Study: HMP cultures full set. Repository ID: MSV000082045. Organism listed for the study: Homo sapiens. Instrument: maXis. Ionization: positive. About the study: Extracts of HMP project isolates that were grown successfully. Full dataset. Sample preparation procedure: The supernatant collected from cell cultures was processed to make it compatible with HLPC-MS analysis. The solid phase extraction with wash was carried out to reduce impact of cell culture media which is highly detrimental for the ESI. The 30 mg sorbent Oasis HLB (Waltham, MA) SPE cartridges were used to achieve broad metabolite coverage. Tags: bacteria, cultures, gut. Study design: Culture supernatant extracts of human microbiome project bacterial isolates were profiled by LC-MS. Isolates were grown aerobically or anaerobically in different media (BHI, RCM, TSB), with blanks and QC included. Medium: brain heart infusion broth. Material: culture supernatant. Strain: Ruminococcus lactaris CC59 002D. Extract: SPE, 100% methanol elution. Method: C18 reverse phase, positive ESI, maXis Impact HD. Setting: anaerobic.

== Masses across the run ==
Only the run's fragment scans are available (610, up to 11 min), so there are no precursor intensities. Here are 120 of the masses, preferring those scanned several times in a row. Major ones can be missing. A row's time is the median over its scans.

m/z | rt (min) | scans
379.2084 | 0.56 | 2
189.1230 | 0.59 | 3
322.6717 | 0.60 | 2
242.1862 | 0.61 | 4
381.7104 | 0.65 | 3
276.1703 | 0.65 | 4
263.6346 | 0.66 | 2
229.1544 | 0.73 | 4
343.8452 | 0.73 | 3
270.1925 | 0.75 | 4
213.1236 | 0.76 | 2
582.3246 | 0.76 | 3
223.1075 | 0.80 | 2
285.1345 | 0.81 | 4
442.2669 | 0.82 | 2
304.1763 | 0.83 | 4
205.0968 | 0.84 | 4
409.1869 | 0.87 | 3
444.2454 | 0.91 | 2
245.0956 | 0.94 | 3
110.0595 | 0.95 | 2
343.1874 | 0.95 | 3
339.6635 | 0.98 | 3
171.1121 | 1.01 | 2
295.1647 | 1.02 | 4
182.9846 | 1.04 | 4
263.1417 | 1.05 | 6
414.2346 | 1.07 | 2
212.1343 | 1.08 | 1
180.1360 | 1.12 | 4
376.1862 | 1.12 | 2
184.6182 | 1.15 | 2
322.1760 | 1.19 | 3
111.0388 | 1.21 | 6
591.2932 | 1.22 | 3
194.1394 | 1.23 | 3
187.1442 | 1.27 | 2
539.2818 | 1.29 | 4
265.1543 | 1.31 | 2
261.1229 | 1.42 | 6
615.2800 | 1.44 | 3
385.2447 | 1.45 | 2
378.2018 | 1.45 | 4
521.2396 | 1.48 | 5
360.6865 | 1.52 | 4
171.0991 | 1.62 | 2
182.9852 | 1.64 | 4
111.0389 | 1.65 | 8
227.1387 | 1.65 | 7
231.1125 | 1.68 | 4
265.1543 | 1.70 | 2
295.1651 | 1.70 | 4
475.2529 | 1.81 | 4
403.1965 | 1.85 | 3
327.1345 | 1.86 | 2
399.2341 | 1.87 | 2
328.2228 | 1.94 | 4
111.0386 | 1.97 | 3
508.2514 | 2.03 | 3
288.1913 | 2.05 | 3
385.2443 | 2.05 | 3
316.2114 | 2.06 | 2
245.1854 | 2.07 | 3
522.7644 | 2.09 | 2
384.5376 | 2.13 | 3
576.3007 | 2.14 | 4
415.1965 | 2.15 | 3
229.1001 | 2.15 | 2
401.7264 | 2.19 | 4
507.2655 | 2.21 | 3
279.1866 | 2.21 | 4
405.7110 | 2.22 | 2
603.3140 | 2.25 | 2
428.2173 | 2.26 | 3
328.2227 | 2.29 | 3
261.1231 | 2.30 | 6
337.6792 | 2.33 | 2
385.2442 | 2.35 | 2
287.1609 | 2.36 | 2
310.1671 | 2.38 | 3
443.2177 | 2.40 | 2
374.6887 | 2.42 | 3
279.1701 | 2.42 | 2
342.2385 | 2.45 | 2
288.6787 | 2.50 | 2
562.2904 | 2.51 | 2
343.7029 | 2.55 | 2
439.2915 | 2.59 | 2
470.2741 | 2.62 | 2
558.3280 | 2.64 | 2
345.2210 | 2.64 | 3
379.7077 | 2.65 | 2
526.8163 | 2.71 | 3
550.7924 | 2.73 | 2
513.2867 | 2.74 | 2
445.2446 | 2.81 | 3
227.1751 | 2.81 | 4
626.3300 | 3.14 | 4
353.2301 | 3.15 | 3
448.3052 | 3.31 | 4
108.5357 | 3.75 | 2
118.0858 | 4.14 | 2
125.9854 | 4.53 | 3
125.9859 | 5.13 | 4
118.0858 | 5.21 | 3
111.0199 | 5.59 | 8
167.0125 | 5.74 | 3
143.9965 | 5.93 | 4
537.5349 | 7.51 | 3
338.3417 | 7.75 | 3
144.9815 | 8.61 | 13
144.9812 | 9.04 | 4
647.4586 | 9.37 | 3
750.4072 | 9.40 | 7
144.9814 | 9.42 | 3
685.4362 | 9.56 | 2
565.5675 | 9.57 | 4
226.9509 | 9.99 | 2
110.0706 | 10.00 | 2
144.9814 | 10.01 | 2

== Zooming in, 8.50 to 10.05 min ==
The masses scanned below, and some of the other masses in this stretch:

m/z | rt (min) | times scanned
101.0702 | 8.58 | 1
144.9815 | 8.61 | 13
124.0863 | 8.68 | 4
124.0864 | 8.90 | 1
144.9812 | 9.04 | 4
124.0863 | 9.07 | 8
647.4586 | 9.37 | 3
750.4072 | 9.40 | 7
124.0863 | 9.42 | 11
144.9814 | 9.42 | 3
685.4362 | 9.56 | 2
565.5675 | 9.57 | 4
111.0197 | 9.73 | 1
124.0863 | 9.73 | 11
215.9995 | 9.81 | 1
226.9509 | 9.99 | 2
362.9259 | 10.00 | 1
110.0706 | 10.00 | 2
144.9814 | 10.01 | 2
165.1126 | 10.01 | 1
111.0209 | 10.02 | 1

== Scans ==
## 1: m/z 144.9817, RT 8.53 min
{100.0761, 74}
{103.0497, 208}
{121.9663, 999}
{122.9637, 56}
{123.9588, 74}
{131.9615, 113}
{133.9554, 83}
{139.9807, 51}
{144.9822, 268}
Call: Likely inorganic or metal-containing ion.

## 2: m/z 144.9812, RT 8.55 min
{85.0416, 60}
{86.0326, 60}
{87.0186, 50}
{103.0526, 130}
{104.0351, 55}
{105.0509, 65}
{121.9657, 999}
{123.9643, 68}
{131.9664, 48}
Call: Likely inorganic or metal-containing ion.

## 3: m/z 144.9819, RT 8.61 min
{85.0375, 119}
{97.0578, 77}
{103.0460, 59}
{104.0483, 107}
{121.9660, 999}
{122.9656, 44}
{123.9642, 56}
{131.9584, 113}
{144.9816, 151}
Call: Likely inorganic or metal-containing ion.

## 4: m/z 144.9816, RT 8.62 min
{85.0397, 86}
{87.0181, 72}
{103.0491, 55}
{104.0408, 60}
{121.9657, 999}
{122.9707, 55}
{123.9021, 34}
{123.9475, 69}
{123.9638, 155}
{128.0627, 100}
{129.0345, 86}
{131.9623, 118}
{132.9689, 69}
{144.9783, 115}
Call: Likely inorganic or metal-containing ion.

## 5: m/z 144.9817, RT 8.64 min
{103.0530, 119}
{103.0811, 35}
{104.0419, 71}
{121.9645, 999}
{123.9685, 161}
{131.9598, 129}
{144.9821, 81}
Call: Likely inorganic or metal-containing ion.

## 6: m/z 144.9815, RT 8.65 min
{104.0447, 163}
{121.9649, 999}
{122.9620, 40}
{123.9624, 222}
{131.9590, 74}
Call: Likely formula C2H6ClO3P ([M+H]+, ion C2H7ClO3P+). Some main peaks are unassigned, so the spectrum may be mixed.

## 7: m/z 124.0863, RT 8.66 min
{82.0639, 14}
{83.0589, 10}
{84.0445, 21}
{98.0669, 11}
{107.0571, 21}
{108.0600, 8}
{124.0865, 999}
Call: Fragments: 83.0589 C4H7N2+, 82.0639 C5H8N+. The ion is C6H10N3+.

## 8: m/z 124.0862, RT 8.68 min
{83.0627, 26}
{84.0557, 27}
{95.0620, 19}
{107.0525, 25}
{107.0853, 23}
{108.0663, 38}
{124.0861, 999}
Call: Best ion formula, uncertain: C6H10N3+.

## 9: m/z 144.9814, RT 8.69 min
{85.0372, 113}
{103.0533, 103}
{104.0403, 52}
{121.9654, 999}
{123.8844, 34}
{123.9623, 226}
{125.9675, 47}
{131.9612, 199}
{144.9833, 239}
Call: Likely inorganic or metal-containing ion.

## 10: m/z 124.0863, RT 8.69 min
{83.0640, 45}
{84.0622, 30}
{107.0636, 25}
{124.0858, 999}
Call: The ion is C6H10N3+. This scan alone may not settle the call.

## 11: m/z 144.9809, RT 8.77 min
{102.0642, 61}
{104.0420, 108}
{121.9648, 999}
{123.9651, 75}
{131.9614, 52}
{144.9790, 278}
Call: Likely inorganic or metal-containing ion.

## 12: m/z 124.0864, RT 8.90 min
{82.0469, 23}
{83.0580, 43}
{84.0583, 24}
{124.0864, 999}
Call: Best ion formula, uncertain: C6H10N3+.

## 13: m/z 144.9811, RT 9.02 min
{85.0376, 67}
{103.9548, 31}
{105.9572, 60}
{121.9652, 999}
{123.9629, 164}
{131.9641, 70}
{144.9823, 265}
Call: Likely inorganic or metal-containing ion.

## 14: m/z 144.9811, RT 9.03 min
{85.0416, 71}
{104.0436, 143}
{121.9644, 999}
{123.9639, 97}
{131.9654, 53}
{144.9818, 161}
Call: Best ion formula, uncertain: C2H7ClO3P+. This scan alone may not settle the call. Some main peaks are unassigned, so the spectrum may be mixed.

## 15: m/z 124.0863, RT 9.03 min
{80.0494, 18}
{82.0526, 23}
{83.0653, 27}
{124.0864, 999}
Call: Likely formula C6H9N3 ([M+H]+, ion C6H10N3+).
Structure candidates for C6H9N3 [M+H]+, most likely first: 3a,4,7,7a-tetrahydro-3H-imidazo[4,5-c]pyridine, C1=NCC2NC=NC2C1 0.14; N-(2H-pyrimidin-1-yl)ethanimine, CC=NN1C=CC=NC1 0.04; 5,7-dimethyl-1H-1,2,4-triazepine, CC1=CC(C)=NC=NN1 0.04; not listed 0.78

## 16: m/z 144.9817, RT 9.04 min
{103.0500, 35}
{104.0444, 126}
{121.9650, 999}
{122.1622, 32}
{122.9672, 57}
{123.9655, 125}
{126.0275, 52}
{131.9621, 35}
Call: Likely inorganic or metal-containing ion.

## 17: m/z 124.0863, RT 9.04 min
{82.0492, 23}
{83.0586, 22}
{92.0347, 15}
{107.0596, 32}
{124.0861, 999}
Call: Mass differences fit NH3 to 107.0596. The ion is C6H10N3+.

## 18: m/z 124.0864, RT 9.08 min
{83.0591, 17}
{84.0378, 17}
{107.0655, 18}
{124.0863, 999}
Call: The ion is C6H10N3+. This scan alone may not settle the call.

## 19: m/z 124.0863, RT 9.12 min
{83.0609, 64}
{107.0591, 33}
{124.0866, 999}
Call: Mass differences fit NH3 to 107.0591. The ion is C6H10N3+. This scan alone may not settle the call.

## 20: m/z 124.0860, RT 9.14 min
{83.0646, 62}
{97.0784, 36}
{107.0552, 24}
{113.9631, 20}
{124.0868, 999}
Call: Best ion formula, uncertain: C6H10N3+.

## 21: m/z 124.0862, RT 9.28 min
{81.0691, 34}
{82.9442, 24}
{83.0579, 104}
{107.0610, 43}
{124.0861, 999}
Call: The ion is C6H10N3+.

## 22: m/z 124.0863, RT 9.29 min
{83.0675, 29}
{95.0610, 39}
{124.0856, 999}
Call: Likely formula C6H9N3 ([M+H]+, ion C6H10N3+). This scan alone may not settle the call.
Structure candidates for C6H9N3 [M+H]+, most likely first: 1,5,6,7-tetrahydroimidazo[1,2-a]pyrazine, C1=CN2CCNC=C2N1 0.05; 1,5,6,7-tetrahydroimidazo[1,5-c]pyrimidine, C1=NCC2=CCNCN12 0.03; 2,4,6-trimethyl-1,3,5-triazine, Cc1nc(C)nc(C)n1 0.03; not listed 0.89

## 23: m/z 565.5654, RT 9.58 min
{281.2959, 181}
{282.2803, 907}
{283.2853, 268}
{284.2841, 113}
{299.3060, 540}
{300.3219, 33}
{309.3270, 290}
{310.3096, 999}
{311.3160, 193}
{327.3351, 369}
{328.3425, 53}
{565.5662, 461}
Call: Peaks explained: 327.3351 C20H43N2O+, 310.3096 C20H40NO+, 309.3270 C20H41N2+, 299.3060 C18H39N2O+, 282.2803 C18H36NO+, 281.2959 C18H37N2+. [M+H]+ of C36H72N2O2; probably N-[2-(hexadecanoylamino)ethyl]octadecanamide, CCCCCCCCCCCCCCCCCC(=O)NCCNC(=O)CCCCCCCCCCCCCCC or a near isomer. Class: Fatty Acyls.

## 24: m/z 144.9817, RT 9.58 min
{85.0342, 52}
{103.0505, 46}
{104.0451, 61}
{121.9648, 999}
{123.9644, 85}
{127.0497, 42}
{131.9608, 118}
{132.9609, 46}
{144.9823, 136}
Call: Likely inorganic or metal-containing ion.

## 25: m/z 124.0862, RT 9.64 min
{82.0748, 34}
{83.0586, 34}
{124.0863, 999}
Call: The ion is C6H10N3+. This scan alone may not settle the call.

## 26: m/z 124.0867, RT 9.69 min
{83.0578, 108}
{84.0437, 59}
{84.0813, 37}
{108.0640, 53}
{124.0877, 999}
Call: The ion is C6H10N3+.

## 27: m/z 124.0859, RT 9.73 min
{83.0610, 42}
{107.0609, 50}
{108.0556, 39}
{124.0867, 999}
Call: Best ion formula, uncertain: C6H10N3+. This scan alone may not settle the call.

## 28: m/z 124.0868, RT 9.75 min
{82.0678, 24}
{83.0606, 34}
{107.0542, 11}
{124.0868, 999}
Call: The ion is C6H10N3+.

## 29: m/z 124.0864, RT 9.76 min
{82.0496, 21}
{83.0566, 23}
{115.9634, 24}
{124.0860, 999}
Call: Best ion formula, uncertain: C6H10N3+.

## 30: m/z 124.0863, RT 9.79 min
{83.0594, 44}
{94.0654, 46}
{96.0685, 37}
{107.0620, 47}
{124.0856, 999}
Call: The ion is C6H10N3+.

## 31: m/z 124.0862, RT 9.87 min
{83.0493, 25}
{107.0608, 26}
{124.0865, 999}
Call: Likely formula C6H9N3 ([M+H]+, ion C6H10N3+). This scan alone may not settle the call.
Structure candidates for C6H9N3 [M+H]+, most likely first: 2-amino-4,6-dimethylpyrimidine, Cc1cc(C)nc(N)n1 0.26; not listed 0.74

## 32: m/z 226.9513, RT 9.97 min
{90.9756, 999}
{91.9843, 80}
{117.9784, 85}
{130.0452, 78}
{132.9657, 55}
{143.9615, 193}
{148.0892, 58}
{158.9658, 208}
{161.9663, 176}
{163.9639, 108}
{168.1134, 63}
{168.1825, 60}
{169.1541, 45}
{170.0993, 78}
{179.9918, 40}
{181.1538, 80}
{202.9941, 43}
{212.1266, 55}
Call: Likely salt cluster ion.

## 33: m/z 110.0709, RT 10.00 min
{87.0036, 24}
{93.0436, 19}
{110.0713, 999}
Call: Mass differences fit NH3 to 93.0436. The ion is C5H8N3+. This scan alone may not settle the call.

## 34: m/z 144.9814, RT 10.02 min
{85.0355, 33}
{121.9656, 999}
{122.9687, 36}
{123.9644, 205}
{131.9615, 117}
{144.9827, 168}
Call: Likely inorganic or metal-containing ion.

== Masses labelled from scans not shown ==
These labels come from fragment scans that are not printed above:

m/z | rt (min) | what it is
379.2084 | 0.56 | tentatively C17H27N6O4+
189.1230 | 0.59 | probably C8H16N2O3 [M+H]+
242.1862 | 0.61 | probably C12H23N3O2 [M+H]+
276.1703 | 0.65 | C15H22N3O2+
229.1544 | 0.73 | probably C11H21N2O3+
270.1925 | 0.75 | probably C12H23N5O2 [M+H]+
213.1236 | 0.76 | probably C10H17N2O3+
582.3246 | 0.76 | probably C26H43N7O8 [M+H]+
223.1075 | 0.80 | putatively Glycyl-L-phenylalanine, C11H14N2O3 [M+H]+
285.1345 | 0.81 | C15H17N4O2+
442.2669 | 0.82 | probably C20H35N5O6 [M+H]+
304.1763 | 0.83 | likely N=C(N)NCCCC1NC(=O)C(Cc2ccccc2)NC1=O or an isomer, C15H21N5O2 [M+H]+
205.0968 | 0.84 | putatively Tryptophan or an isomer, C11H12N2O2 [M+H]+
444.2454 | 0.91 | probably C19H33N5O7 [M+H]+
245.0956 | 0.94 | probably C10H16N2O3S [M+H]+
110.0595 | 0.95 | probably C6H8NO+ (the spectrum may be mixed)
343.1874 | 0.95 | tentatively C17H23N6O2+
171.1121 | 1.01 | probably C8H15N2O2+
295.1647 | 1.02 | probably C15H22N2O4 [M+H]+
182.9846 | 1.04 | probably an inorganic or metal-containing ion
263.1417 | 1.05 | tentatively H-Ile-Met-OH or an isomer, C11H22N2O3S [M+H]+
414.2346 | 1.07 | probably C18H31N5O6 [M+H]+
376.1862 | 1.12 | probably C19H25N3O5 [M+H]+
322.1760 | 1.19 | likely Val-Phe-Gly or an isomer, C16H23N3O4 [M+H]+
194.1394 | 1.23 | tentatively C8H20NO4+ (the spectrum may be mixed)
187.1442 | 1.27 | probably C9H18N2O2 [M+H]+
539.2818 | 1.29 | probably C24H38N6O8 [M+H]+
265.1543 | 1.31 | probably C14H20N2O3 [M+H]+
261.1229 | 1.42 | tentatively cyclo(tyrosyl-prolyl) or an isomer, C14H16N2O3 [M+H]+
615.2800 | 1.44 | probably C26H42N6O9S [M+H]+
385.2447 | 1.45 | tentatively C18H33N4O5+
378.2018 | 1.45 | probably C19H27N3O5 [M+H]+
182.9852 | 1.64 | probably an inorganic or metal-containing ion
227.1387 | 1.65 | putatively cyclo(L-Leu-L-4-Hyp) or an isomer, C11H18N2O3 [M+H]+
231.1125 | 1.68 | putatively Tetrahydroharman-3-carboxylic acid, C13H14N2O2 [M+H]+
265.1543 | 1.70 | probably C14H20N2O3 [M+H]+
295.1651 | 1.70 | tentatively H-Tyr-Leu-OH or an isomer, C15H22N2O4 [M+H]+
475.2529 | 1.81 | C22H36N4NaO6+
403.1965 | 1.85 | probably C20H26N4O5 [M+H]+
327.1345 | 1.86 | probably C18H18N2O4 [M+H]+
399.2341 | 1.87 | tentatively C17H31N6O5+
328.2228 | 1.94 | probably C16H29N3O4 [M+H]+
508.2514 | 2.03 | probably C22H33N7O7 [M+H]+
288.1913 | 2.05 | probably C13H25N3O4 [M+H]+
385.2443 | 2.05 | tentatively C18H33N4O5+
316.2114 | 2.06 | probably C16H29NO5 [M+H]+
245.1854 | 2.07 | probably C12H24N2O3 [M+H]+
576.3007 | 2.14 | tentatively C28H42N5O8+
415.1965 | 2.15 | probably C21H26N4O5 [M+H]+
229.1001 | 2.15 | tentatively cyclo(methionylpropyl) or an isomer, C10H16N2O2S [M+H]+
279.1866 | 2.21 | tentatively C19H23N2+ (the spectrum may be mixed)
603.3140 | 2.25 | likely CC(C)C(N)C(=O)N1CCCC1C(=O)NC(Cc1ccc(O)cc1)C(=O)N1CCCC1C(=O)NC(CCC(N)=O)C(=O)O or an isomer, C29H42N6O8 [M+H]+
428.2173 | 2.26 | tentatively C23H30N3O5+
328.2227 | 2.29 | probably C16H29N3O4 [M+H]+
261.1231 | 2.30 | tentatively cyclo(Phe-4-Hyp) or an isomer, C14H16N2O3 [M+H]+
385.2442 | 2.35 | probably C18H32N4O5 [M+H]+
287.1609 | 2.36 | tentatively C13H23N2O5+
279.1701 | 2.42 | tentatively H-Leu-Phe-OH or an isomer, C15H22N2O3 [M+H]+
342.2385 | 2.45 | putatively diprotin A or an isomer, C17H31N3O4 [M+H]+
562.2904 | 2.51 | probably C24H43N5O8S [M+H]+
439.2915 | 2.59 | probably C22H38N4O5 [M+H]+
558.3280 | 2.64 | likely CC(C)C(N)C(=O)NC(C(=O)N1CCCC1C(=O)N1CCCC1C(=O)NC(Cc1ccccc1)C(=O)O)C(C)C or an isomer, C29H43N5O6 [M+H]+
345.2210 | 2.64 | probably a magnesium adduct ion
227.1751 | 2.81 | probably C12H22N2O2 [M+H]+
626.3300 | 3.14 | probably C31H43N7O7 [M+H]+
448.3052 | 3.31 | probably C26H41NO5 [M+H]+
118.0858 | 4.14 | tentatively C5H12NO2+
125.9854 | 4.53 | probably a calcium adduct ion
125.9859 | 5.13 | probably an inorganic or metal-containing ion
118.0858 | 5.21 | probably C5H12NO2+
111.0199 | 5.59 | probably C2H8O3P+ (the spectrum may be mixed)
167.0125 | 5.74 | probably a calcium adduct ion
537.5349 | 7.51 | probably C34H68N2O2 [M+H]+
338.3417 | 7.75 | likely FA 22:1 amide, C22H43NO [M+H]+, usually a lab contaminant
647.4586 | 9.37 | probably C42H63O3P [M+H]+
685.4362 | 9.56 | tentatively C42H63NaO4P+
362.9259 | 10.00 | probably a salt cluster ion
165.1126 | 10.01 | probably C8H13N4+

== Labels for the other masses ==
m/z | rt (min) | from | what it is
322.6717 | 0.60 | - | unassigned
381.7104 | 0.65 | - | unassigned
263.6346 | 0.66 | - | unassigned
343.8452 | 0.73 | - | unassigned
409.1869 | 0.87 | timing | probably [2M+H]+ of the molecule that gives 205.0968 (putatively Tryptophan or an isomer)
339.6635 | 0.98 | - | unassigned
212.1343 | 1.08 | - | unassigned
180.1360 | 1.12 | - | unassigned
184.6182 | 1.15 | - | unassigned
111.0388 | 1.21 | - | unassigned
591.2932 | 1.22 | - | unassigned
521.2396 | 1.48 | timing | probably [2M+H]+ of the molecule that gives 261.1229 (tentatively cyclo(tyrosyl-prolyl) or an isomer)
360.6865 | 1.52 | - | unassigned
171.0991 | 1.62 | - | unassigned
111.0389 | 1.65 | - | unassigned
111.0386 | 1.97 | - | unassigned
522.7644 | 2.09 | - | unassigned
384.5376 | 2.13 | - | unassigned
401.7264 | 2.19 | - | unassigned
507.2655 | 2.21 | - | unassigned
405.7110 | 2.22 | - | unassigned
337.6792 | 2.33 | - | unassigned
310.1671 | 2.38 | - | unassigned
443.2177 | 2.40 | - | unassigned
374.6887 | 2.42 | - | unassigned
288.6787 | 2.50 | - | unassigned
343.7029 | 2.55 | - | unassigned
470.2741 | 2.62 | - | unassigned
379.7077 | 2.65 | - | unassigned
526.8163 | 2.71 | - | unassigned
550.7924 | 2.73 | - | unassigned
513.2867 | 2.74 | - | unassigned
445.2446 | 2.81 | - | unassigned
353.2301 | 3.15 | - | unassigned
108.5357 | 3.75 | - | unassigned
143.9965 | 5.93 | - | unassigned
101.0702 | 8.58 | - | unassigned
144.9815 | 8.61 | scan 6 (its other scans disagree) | probably C2H6ClO3P [M+H]+ (the spectrum may be mixed)
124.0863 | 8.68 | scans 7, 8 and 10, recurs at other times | probably C6H10N3+ (perhaps background, or a peak's tail)
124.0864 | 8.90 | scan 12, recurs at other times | tentatively C6H10N3+ (perhaps background, or a peak's tail)
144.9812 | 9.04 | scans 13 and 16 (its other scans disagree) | probably an inorganic or metal-containing ion
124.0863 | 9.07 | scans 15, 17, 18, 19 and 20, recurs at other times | probably C6H9N3 [M+H]+ (perhaps background, or a peak's tail)
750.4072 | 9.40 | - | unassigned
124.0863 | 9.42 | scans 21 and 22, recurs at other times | probably C6H9N3 [M+H]+ (perhaps background, or a peak's tail)
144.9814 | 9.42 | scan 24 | probably an inorganic or metal-containing ion
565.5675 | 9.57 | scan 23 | likely N-[2-(hexadecanoylamino)ethyl]octadecanamide or an isomer, C36H72N2O2 [M+H]+, usually a lab contaminant
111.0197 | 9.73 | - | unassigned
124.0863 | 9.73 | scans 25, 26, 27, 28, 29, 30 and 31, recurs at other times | probably C6H9N3 [M+H]+ (perhaps background, or a peak's tail)
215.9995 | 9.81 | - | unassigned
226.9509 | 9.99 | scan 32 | probably a salt cluster ion
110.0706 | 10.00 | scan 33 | probably C5H8N3+
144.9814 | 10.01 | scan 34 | probably an inorganic or metal-containing ion
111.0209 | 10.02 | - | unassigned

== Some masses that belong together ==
- At 0.84 min, 2 masses probably come from one molecule, putatively Tryptophan or an isomer (C11H12N2O2): 205.0968 [M+H]+ and 409.1869 [2M+H]+.
- At 1.42 min, 2 masses probably come from one molecule, tentatively cyclo(tyrosyl-prolyl) or an isomer (C14H16N2O3): 261.1229 [M+H]+ and 521.2396 [2M+H]+.